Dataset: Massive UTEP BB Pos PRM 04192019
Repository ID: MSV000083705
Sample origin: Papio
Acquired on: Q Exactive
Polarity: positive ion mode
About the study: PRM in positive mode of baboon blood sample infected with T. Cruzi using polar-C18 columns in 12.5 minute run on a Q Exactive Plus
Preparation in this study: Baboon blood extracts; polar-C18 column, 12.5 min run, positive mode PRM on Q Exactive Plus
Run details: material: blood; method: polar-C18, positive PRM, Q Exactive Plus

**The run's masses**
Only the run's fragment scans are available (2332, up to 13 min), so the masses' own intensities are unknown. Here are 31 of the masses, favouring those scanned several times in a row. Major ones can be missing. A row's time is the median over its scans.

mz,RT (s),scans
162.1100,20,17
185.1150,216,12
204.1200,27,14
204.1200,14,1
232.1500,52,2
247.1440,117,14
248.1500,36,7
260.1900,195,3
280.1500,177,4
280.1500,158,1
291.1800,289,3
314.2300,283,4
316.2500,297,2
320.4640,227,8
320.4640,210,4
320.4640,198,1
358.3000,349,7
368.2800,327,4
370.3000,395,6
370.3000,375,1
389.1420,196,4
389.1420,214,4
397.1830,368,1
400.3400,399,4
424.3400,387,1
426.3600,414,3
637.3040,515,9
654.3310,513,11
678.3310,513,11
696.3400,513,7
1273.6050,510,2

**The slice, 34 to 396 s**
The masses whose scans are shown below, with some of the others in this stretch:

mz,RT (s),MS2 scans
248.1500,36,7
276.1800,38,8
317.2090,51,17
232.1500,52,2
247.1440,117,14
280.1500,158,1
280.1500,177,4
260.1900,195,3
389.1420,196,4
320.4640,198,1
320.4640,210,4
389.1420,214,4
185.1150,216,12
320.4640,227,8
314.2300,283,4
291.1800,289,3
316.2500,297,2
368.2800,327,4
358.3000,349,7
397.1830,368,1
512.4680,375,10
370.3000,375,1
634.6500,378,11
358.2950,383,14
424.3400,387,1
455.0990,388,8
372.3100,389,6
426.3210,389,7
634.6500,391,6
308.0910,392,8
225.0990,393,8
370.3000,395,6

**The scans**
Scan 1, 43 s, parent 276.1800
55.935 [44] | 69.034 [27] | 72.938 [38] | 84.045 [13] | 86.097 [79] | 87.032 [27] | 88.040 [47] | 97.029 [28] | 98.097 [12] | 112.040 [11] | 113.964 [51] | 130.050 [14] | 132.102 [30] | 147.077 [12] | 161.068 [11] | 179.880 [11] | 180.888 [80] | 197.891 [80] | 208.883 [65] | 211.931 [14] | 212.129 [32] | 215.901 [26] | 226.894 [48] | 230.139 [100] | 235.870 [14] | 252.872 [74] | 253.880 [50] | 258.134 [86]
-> Reads as inorganic or metal-containing ion. This scan alone may not settle the call.

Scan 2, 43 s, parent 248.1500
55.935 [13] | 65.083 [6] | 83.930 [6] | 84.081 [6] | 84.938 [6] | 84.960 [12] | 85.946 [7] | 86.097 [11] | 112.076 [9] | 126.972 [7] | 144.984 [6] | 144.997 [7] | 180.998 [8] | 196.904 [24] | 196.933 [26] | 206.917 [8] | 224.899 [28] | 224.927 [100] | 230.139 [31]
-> Best ion formula, uncertain: C11H22NO5+. This scan alone may not settle the call. Much of the strong signal is not assigned to this ion.

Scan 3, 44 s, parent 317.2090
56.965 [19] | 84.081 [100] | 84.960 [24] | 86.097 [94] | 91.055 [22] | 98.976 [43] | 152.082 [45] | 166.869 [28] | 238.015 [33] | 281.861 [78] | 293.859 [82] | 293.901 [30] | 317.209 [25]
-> Best ion formula, uncertain: C15H29N2O5+. This scan alone may not settle the call.

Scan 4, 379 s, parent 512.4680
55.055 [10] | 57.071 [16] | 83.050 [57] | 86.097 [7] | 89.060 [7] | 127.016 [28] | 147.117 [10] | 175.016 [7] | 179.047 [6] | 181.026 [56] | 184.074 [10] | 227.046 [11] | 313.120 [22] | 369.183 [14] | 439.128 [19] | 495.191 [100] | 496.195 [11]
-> By mass alone: 89.060 C4H9O2+, 86.097 C5H12N+, 57.071 C4H9+, 55.055 C4H7+.

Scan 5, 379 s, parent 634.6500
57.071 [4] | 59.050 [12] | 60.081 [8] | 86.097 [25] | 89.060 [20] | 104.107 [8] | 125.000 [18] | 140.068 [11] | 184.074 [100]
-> By mass alone: 104.107 C5H14NO+, 89.060 C4H9O2+, 86.097 C5H12N+, 60.081 C3H10N+, 59.050 C3H7O+. Possible markers: 89.060 (polyethylene glycol unit).

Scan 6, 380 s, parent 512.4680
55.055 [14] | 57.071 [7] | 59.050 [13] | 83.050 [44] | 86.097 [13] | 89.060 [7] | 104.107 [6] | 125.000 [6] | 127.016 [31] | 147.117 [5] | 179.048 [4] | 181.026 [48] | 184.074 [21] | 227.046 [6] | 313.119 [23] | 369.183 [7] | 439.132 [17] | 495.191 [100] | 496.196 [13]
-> Best ion formula, uncertain: C31H62NO4+. The call may need more than this one scan. Much of the strong signal is not assigned to this ion.

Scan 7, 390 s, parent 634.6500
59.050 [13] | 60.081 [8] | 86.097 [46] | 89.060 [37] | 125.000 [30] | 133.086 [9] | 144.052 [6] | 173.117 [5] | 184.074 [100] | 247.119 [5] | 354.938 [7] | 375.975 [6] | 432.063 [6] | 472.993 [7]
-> By mass alone: 89.060 C4H9O2+, 86.097 C5H12N+, 60.081 C3H10N+, 59.050 C3H7O+. Possible markers: 89.060 (polyethylene glycol unit).

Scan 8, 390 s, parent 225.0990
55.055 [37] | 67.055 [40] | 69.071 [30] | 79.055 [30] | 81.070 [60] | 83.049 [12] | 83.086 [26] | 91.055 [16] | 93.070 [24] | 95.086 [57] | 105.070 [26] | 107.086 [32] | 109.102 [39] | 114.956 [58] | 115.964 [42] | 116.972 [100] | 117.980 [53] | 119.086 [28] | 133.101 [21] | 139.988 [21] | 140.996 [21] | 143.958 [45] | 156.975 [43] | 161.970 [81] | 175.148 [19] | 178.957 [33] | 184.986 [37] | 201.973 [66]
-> Reads as inorganic or metal-containing ion. This scan alone may not settle the call.

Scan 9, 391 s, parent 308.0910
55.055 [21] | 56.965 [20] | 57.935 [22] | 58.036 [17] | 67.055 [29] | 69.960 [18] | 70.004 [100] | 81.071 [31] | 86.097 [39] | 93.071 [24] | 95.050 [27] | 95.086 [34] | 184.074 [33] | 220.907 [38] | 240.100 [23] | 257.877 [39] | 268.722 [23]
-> By mass alone: 95.086 C7H11+, 93.071 C7H9+, 86.097 C5H12N+, 81.071 C6H9+, 67.055 C5H7+, 55.055 C4H7+.

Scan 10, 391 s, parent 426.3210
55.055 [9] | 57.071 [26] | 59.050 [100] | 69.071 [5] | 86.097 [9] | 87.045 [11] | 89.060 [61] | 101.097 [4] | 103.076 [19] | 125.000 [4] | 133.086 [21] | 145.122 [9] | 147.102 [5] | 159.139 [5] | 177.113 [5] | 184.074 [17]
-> Best ion formula, uncertain: C24H44NO5+.
Fragment ions: 159.139 = C9H19O2+; 147.102 = C7H15O3+; 145.122 = C8H17O2+; 103.076 = C5H11O2+; 101.097 = C6H13O+; 87.045 = C4H7O2+; 86.097 = C5H12N+; 69.071 = C5H9+; 59.050 = C3H7O+; 57.071 = C4H9+; 55.055 = C4H7+

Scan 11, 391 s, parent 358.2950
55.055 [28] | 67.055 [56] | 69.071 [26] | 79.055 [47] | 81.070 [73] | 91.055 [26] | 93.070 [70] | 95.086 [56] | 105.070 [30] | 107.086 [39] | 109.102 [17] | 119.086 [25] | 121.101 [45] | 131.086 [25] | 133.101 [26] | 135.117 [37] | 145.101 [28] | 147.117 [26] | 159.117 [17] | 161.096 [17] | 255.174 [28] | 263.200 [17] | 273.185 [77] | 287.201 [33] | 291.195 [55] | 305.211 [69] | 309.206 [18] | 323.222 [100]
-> Best ion formula, uncertain: C20H40NO4+. This scan alone may not settle the call.
Fragment ions: 263.200 = C17H27O2+; 161.096 = C11H13O+; 159.117 = C12H15+; 147.117 = C11H15+; 145.101 = C11H13+; 135.117 = C10H15+; 133.101 = C10H13+; 131.086 = C10H11+; 121.101 = C9H13+; 119.086 = C9H11+; 109.102 = C8H13+; 107.086 = C8H11+; 105.070 = C8H9+; 95.086 = C7H11+; 93.070 = C7H9+; 91.055 = C7H7+; 81.070 = C6H9+; 79.055 = C6H7+; 69.071 = C5H9+; 67.055 = C5H7+; 55.055 = C4H7+

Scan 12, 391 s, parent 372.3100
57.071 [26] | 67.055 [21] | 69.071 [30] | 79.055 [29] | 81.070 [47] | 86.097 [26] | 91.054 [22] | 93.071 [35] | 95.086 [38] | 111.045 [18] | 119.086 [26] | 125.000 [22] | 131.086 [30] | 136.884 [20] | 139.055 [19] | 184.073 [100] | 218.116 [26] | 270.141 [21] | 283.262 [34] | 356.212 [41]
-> By mass alone: 131.086 C10H11+, 119.086 C9H11+, 95.086 C7H11+, 93.071 C7H9+, 91.054 C7H7+, 86.097 C5H12N+, 81.070 C6H9+, 79.055 C6H7+, 69.071 C5H9+, 67.055 C5H7+, 57.071 C4H9+. Possible markers: 91.054 (benzyl or tropylium).

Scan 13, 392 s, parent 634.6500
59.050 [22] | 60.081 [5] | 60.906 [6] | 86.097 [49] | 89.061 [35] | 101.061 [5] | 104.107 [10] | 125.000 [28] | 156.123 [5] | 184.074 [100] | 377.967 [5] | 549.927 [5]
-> By mass alone: 104.107 C5H14NO+, 89.061 C4H9O2+, 86.097 C5H12N+, 60.081 C3H10N+, 59.050 C3H7O+. Possible markers: 89.061 (polyethylene glycol unit).

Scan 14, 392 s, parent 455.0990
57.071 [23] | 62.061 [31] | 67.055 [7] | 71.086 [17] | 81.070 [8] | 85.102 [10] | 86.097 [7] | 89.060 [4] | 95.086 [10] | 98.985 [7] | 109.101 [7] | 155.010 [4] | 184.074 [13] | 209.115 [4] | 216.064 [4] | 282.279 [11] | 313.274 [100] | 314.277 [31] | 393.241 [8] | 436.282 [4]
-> By mass alone: 109.101 C8H13+, 95.086 C7H11+, 86.097 C5H12N+, 85.102 C6H13+, 81.070 C6H9+, 71.086 C5H11+, 67.055 C5H7+, 62.061 C2H8NO+, 57.071 C4H9+.

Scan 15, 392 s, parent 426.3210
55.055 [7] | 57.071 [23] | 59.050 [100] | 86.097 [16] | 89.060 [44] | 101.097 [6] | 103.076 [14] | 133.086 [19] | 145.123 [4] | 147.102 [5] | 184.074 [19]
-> Best ion formula, uncertain: C24H44NO5+.
Fragment ions: 147.102 = C7H15O3+; 145.123 = C8H17O2+; 103.076 = C5H11O2+; 101.097 = C6H13O+; 86.097 = C5H12N+; 59.050 = C3H7O+; 57.071 = C4H9+; 55.055 = C4H7+

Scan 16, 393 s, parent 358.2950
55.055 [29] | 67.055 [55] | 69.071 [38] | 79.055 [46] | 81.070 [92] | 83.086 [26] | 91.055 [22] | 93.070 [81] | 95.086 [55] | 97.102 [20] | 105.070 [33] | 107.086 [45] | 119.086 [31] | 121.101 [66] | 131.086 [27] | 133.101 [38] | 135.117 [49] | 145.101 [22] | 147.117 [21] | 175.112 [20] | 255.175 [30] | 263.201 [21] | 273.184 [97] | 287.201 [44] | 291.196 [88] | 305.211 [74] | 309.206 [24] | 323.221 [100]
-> Best ion formula, uncertain: C20H40NO4+. This scan alone may not settle the call.
Fragment ions: 263.201 = C17H27O2+; 175.112 = C12H15O+; 147.117 = C11H15+; 145.101 = C11H13+; 135.117 = C10H15+; 133.101 = C10H13+; 131.086 = C10H11+; 121.101 = C9H13+; 119.086 = C9H11+; 107.086 = C8H11+; 105.070 = C8H9+; 97.102 = C7H13+; 95.086 = C7H11+; 93.070 = C7H9+; 91.055 = C7H7+; 83.086 = C6H11+; 81.070 = C6H9+; 79.055 = C6H7+; 69.071 = C5H9+; 67.055 = C5H7+; 55.055 = C4H7+

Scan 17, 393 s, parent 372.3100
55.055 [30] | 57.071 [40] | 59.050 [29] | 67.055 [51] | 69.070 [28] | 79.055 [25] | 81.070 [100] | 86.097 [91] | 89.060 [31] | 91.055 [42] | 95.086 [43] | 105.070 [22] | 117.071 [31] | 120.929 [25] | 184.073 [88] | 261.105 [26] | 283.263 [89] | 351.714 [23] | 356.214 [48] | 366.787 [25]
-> Candidate ion formulas, none certain: C21H42NO4+ 0.70. Assuming C21H42NO4+: assigned product ions: 283.263 C18H35O2+, 117.071 C9H9+, 105.070 C8H9+, 95.086 C7H11+, 91.055 C7H7+, 86.097 C5H12N+, 81.070 C6H9+, 79.055 C6H7+, 69.070 C5H9+, 67.055 C5H7+, 59.050 C3H7O+, 57.071 C4H9+, 55.055 C4H7+.

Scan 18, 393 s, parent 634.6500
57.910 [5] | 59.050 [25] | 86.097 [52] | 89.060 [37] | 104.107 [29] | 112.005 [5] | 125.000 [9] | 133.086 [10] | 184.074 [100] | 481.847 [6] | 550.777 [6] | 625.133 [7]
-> By mass alone: 112.005 C4H2NO3+, 104.107 C5H14NO+, 89.060 C4H9O2+, 86.097 C5H12N+, 59.050 C3H7O+. Possible markers: 104.107 (choline), 89.060 (polyethylene glycol unit).

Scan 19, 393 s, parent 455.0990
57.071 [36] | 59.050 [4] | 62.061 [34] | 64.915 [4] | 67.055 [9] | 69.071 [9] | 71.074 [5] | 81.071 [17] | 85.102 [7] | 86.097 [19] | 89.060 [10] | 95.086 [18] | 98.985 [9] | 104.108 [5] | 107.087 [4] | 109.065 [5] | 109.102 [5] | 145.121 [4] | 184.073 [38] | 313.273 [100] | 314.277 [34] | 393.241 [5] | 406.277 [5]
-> By mass alone: 109.102 C8H13+, 95.086 C7H11+, 89.060 C4H9O2+, 86.097 C5H12N+, 85.102 C6H13+, 81.071 C6H9+, 69.071 C5H9+, 67.055 C5H7+, 62.061 C2H8NO+, 57.071 C4H9+.

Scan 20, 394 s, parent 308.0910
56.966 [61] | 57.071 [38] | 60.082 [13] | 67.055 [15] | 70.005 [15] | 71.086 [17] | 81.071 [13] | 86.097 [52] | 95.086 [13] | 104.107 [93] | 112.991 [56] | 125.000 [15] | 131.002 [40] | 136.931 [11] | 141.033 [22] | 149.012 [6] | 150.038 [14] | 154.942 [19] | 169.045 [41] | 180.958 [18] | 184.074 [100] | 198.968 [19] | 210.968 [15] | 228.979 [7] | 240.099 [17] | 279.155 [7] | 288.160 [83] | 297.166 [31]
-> By mass alone: 104.107 C5H14NO+, 95.086 C7H11+, 86.097 C5H12N+, 81.071 C6H9+, 71.086 C5H11+, 67.055 C5H7+, 60.082 C3H10N+, 57.071 C4H9+. Possible markers: 104.107 (choline).

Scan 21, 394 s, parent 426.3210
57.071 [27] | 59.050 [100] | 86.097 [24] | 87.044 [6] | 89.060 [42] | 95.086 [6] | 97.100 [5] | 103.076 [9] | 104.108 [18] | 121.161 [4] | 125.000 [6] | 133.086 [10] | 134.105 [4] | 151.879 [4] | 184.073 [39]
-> By mass alone: 104.108 C5H14NO+, 95.086 C7H11+, 89.060 C4H9O2+, 87.044 C4H7O2+, 86.097 C5H12N+, 59.050 C3H7O+, 57.071 C4H9+. Possible markers: 104.108 (choline), 89.060 (polyethylene glycol unit).

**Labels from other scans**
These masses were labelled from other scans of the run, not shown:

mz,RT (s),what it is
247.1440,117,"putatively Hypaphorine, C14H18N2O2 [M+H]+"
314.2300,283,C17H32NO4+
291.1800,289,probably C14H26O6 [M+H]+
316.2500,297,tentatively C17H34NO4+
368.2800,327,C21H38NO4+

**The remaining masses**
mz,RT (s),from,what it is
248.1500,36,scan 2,tentatively C11H22NO5+ (the spectrum may be mixed)
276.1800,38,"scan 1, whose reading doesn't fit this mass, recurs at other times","not assigned (perhaps background, or a peak's tail)"
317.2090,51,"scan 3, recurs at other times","tentatively C15H29N2O5+ (perhaps background, or a peak's tail)"
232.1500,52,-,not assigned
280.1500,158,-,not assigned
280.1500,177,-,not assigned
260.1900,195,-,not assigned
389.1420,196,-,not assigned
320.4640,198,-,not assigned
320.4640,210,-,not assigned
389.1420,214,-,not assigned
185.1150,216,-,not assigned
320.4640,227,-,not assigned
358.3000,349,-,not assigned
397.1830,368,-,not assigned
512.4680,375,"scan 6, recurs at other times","tentatively C31H62NO4+ (the spectrum may be mixed) (perhaps background, or a peak's tail)"
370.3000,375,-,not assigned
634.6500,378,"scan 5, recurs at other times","not assigned (perhaps background, or a peak's tail)"
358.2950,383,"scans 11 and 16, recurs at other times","tentatively C20H40NO4+ (perhaps background, or a peak's tail)"
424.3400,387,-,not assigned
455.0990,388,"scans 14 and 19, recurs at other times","not assigned (perhaps background, or a peak's tail)"
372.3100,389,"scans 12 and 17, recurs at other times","not assigned (perhaps background, or a peak's tail)"
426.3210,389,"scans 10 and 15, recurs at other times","tentatively C24H44NO5+ (perhaps background, or a peak's tail)"
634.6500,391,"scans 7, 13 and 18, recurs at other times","not assigned (perhaps background, or a peak's tail)"
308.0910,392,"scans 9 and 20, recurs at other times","not assigned (perhaps background, or a peak's tail)"
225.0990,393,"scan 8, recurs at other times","probably an inorganic or metal-containing ion (perhaps background, or a peak's tail)"
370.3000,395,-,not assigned